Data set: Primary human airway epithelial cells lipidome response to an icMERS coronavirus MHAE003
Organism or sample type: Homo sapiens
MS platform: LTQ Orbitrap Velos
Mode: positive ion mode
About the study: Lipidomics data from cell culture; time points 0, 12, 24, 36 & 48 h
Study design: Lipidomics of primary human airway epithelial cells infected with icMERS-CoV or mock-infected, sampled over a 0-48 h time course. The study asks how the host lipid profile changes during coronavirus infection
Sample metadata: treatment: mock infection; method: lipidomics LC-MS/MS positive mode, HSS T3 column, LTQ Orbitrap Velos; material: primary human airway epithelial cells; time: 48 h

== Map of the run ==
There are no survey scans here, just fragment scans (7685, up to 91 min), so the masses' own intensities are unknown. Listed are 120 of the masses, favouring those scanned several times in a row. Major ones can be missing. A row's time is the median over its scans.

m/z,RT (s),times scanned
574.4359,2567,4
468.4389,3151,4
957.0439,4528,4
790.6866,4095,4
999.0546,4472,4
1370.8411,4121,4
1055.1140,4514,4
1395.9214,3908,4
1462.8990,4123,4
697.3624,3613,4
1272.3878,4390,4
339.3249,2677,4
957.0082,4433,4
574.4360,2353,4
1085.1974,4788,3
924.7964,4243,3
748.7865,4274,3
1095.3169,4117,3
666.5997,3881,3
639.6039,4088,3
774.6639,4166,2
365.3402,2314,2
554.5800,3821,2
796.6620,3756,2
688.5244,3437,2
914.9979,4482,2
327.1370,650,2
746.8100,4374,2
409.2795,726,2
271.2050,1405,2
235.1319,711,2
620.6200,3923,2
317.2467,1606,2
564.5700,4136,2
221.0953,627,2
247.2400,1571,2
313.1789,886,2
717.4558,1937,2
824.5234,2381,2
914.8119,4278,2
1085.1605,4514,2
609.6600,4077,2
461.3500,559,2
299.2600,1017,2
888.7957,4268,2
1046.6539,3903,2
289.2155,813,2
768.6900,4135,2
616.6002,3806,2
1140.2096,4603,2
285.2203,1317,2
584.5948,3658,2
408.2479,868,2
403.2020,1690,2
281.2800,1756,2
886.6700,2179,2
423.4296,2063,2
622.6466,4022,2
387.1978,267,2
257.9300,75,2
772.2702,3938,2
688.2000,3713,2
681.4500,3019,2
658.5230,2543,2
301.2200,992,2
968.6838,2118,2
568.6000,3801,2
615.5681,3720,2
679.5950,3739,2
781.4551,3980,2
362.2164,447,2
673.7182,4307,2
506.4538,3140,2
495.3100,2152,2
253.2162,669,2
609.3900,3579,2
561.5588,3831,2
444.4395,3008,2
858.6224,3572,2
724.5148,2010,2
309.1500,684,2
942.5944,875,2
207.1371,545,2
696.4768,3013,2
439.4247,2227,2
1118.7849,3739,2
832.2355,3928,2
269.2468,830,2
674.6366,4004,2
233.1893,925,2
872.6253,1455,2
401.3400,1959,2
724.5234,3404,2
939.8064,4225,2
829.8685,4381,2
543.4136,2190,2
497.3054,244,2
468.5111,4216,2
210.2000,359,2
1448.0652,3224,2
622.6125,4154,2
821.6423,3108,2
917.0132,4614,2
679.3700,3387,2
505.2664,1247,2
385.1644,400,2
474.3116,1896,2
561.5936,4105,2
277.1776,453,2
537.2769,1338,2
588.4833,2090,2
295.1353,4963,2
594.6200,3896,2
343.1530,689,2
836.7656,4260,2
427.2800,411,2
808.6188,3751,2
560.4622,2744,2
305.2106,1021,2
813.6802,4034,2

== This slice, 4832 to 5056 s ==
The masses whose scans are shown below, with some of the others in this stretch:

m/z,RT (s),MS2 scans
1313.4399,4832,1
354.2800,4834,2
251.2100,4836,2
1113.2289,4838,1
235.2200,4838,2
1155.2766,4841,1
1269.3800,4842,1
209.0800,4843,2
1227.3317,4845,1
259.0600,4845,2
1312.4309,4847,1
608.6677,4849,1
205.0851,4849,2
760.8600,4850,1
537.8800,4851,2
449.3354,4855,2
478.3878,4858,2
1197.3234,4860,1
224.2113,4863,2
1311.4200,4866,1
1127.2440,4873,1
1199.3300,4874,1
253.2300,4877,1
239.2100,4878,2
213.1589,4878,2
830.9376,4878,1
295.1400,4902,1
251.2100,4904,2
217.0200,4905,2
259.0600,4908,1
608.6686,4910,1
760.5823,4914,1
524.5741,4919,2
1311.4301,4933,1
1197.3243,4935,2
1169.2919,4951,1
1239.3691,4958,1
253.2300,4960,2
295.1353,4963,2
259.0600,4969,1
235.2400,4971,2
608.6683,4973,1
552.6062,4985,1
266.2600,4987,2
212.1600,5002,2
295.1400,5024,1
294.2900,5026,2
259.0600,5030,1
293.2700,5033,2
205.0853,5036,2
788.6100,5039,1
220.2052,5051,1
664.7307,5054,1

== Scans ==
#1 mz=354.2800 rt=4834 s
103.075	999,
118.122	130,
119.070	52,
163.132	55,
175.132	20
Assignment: By mass alone: 163.132 C8H19O3+, 119.070 C5H11O3+, 118.122 C6H16NO+.

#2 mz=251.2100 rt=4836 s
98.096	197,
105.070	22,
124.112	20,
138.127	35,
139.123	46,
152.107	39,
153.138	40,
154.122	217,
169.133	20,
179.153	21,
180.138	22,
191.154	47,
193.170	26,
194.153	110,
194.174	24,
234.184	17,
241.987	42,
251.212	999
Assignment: Formula C15H26N2O ([M+H]+), rings plus double bonds: 4. No structure assigned.
Peak formulas, by exact mass:
- 251.212 = C15H27N2O+ (precursor)
- 234.184 = C15H24NO+ (NH3 lost)
- 194.153 = C12H20NO+ (C3H7N lost)
- 193.170 = C12H21N2+ (C3H6O lost)
- 191.154 = C12H19N2+ (C3H8O lost)
- 180.138 = C11H18NO+ (C4H9N lost)
- 179.153 = C11H19N2+ (C4H8O lost)
- 169.133 = C9H17N2O+ (C6H10 lost)
- 154.122 = C9H16NO+ (C6H11N lost)
- 153.138 = C9H17N2+ (C6H10O lost)
- 152.107 = C9H14NO+ (C6H13N lost)
- 139.123 = C8H15N2+
- 138.127 = C9H16N+
- 124.112 = C8H14N+
- 105.070 = C8H9+
- 98.096 = C6H12N+

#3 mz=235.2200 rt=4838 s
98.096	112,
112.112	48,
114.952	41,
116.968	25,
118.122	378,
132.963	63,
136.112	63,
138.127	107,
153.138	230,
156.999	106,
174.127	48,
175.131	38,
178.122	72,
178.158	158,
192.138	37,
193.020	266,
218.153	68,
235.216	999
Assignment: No annotation.

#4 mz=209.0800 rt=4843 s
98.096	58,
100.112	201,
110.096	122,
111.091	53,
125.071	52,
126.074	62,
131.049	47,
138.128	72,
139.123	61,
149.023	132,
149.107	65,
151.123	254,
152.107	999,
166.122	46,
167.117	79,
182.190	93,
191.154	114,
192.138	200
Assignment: Best ion formula, uncertain: C11H13O4+. This scan alone may not settle the call.

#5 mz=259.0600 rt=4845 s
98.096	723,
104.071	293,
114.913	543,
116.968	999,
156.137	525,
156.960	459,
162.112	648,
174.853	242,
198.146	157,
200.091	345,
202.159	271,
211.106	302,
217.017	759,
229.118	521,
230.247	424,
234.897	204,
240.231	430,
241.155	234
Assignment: By mass alone: 104.071 C4H10NO2+, 98.096 C6H12N+.

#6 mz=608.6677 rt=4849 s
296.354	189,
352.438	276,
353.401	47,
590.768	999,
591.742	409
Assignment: Best ion formula, uncertain: C41H86NO+.

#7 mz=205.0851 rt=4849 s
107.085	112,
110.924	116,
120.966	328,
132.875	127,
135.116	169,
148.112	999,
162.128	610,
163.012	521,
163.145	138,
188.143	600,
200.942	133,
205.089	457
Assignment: Best ion formula, uncertain: C12H13O3+. This scan alone may not settle the call.

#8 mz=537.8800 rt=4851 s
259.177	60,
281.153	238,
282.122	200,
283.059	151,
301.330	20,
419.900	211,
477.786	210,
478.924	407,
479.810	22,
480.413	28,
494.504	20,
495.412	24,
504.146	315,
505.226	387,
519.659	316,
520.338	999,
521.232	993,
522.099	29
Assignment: Likely inorganic or metal-containing ion. This scan alone may not settle the call. Confidence 0.78.

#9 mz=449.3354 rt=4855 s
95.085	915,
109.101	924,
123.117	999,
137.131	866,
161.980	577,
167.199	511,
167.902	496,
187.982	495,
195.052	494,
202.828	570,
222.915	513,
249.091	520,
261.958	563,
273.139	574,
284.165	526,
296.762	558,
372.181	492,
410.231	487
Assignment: Best ion formula, uncertain: C26H45N2O4+.

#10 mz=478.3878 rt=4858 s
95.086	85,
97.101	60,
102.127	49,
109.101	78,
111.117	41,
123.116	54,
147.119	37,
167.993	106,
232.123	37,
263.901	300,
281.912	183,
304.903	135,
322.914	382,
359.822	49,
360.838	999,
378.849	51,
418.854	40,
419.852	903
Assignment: By mass alone: 123.116 C9H15+, 109.101 C8H13+, 97.101 C7H13+, 95.086 C7H11+.

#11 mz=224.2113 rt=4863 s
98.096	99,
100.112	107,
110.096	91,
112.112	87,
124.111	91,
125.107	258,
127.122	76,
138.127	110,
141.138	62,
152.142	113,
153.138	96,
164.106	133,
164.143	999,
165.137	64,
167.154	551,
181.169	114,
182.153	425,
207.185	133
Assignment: C13H26N3+; most likely C13H25N3 as [M+H]+. No structure assigned. Confidence 0.87.
Peak formulas, by exact mass:
- 207.185 = C13H23N2+ (NH3 lost)
- 181.169 = C11H21N2+ (C2H5N lost)
- 167.154 = C10H19N2+ (C3H7N lost)
- 165.137 = C10H17N2+ (C3H9N lost)
- 164.143 = C11H18N+ (C2H8N2 lost)
- 153.138 = C9H17N2+ (C4H9N lost)
- 152.142 = C10H18N+ (C3H8N2 lost)
- 141.138 = C8H17N2+ (C5H9N lost)
- 138.127 = C9H16N+ (C4H10N2 lost)
- 127.122 = C7H15N2+ (C6H11N lost)
- 125.107 = C7H13N2+ (C6H13N lost)
- 124.111 = C8H14N+
- 112.112 = C7H14N+
- 110.096 = C7H12N+
- 100.112 = C6H14N+
- 98.096 = C6H12N+
Structure candidates for C13H25N3 [M+H]+, most likely first:
- 0.11 CC(C)C1N2CC3(C)CN1CC(C)(C2)C3N
- 0.89 something else

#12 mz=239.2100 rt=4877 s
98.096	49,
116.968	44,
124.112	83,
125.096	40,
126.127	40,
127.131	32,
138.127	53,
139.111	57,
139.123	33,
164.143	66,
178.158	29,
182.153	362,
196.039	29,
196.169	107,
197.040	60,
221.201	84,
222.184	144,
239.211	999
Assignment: C14H27N2O+; most likely C14H26N2O as [M+H]+. No structure assigned. Confidence 0.71.
Peak formulas, by exact mass:
- 239.211 = C14H27N2O+ (precursor)
- 222.184 = C14H24NO+ (NH3 lost)
- 221.201 = C14H25N2+ (H2O lost)
- 196.169 = C12H22NO+ (C2H5N lost)
- 182.153 = C11H20NO+ (C3H7N lost)
- 178.158 = C12H20N+ (C2H7NO lost)
- 164.143 = C11H18N+ (C3H9NO lost)
- 139.123 = C8H15N2+
- 139.111 = C9H15O+
- 138.127 = C9H16N+
- 126.127 = C8H16N+
- 125.096 = C8H13O+
- 124.112 = C8H14N+
- 98.096 = C6H12N+

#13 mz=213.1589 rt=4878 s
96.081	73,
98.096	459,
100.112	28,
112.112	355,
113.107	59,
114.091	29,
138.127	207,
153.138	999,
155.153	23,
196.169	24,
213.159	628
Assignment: C11H21N2O2+; most likely C11H20N2O2 as [M+H]+. No structure assigned. Confidence 0.90.
Peak formulas, by exact mass:
- 213.159 = C11H21N2O2+ (precursor)
- 153.138 = C9H17N2+ (C2H4O2 lost)
- 138.127 = C9H16N+ (C2H5NO2 lost)
- 113.107 = C6H13N2+
- 112.112 = C7H14N+
- 98.096 = C6H12N+
- 96.081 = C6H10N+

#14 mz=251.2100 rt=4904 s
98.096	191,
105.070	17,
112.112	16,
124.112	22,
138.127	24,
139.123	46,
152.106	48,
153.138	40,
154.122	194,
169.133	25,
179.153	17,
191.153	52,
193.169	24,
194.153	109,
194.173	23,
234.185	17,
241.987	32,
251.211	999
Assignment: Formula only (level 4): C15H26N2O, [M+H]+.
Peak formulas, by exact mass:
- 251.211 = C15H27N2O+ (precursor)
- 234.185 = C15H24NO+ (NH3 lost)
- 194.153 = C12H20NO+ (C3H7N lost)
- 193.169 = C12H21N2+ (C3H6O lost)
- 191.153 = C12H19N2+ (C3H8O lost)
- 179.153 = C11H19N2+ (C4H8O lost)
- 169.133 = C9H17N2O+ (C6H10 lost)
- 154.122 = C9H16NO+ (C6H11N lost)
- 153.138 = C9H17N2+ (C6H10O lost)
- 152.106 = C9H14NO+ (C6H13N lost)
- 139.123 = C8H15N2+
- 138.127 = C9H16N+
- 124.112 = C8H14N+
- 112.112 = C7H14N+
- 105.070 = C8H9+
- 98.096 = C6H12N+

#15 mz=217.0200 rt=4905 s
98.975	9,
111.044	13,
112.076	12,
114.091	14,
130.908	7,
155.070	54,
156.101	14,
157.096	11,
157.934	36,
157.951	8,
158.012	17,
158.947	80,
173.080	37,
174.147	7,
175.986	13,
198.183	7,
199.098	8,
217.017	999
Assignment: Unassigned.

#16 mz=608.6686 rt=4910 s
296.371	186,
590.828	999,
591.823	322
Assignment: Likely inorganic or metal-containing ion. This scan alone may not settle the call. Confidence 0.78.

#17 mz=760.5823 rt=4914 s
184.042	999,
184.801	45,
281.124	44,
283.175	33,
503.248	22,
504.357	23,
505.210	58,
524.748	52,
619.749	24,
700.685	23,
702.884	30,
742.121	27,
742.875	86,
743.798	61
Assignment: Ion formula C42H83NO8P+; adduct and structure open. Confidence 0.91.

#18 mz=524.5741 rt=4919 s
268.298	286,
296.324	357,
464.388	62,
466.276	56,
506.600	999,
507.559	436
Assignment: Best ion formula, uncertain: C35H74NO+.

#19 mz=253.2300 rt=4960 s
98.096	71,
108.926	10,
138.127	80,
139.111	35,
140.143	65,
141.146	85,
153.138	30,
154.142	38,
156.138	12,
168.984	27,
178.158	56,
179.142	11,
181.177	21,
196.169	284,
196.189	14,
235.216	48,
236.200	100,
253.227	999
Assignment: Unassigned.

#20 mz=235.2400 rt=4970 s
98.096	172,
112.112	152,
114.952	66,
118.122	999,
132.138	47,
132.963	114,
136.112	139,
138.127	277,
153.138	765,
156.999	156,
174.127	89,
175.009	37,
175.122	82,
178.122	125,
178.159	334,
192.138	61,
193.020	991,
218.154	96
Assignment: Possibly a dimer of the ion at 118.122.

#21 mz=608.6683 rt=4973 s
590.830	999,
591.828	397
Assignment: Best ion formula, uncertain: C41H86NO+. This scan alone may not settle the call.

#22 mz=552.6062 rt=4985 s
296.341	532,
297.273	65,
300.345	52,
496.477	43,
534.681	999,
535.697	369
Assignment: Likely inorganic or metal-containing ion. Confidence 0.80.

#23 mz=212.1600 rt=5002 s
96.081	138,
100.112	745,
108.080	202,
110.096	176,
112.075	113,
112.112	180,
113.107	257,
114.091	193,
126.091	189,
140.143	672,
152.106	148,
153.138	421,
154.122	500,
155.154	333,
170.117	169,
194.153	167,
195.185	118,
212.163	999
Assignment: By mass alone: 100.112 C6H14N+.

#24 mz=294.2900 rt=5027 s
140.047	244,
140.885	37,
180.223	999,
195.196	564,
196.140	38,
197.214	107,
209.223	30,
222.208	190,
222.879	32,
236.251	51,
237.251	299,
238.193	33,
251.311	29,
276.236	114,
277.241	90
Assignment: Ion formula C18H36N3+; adduct and structure open. This scan alone may not settle the call. Some main peaks are unassigned, so the spectrum may be mixed.

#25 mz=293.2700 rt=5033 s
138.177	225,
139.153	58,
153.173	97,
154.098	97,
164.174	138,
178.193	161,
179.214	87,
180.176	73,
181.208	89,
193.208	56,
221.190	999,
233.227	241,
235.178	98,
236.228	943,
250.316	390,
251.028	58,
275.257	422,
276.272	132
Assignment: Ion formula C17H33N4+; adduct and structure open. This scan alone may not settle the call. Some main peaks are unassigned, so the spectrum may be mixed.

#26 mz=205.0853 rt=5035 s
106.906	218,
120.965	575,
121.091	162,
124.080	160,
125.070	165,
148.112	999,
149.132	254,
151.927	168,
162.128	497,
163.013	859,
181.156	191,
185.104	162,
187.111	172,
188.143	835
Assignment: No annotation.

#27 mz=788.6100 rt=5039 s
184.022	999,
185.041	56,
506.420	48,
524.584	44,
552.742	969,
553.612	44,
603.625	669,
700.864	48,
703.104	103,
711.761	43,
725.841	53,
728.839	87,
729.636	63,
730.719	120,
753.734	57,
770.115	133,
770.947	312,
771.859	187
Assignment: Best ion formula, uncertain: C44H85NO8P+. The selected precursor is its M+2 isotope peak.

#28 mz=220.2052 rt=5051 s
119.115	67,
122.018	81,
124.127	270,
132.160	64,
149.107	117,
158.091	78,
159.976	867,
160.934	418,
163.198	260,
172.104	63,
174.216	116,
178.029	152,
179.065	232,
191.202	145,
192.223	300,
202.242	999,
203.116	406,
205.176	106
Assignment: Unknown.

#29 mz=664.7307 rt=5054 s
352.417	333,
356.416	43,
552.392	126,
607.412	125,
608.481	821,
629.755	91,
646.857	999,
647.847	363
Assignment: Likely inorganic or metal-containing ion. Confidence 0.80.

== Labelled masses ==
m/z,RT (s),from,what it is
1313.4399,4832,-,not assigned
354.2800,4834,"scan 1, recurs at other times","not assigned (perhaps background, or a peak's tail)"
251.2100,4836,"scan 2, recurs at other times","probably C15H26N2O [M+H]+ (perhaps background, or a peak's tail)"
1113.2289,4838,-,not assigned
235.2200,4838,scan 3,not assigned
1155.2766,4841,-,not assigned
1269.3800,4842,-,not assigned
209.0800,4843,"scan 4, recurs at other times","tentatively C11H13O4+ (perhaps background, or a peak's tail)"
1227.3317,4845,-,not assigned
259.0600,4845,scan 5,not assigned
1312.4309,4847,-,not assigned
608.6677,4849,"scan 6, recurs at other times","tentatively C41H86NO+ (perhaps background, or a peak's tail)"
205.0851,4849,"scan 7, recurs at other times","tentatively C12H13O3+ (perhaps background, or a peak's tail)"
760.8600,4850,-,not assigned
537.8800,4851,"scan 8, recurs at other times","probably an inorganic or metal-containing ion (perhaps background, or a peak's tail)"
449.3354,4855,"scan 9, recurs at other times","tentatively C26H45N2O4+ (perhaps background, or a peak's tail)"
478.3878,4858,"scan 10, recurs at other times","not assigned (perhaps background, or a peak's tail)"
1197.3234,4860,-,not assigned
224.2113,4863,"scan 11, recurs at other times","probably C13H25N3 [M+H]+ (perhaps background, or a peak's tail)"
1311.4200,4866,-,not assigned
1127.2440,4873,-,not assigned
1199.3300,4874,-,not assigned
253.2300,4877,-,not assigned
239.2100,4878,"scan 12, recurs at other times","probably C14H26N2O [M+H]+ (perhaps background, or a peak's tail)"
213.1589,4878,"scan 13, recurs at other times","probably C11H20N2O2 [M+H]+ (perhaps background, or a peak's tail)"
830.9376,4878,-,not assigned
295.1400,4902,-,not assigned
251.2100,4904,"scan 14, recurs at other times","probably C15H26N2O [M+H]+ (perhaps background, or a peak's tail)"
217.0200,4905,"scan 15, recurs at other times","not assigned (perhaps background, or a peak's tail)"
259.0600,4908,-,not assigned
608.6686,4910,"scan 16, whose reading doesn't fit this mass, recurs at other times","not assigned (perhaps background, or a peak's tail)"
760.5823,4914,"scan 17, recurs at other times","C42H83NO8P+ (perhaps background, or a peak's tail)"
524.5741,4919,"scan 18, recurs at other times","tentatively C35H74NO+ (perhaps background, or a peak's tail)"
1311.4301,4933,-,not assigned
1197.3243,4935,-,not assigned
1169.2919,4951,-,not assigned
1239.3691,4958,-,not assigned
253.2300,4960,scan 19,not assigned
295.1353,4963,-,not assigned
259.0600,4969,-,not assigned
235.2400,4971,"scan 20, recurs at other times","not assigned (perhaps background, or a peak's tail)"
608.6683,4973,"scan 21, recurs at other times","tentatively C41H86NO+ (perhaps background, or a peak's tail)"
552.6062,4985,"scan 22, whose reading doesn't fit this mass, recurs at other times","not assigned (perhaps background, or a peak's tail)"
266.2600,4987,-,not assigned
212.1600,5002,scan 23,not assigned
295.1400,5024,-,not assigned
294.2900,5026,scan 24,probably C18H36N3+ (the spectrum may be mixed)
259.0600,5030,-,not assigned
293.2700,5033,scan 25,probably C17H33N4+ (the spectrum may be mixed)
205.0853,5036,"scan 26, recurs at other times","not assigned (perhaps background, or a peak's tail)"
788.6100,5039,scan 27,perhaps an isotope peak of C44H85NO8P+
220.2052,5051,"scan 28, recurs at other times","not assigned (perhaps background, or a peak's tail)"
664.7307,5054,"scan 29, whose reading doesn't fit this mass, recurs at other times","not assigned (perhaps background, or a peak's tail)"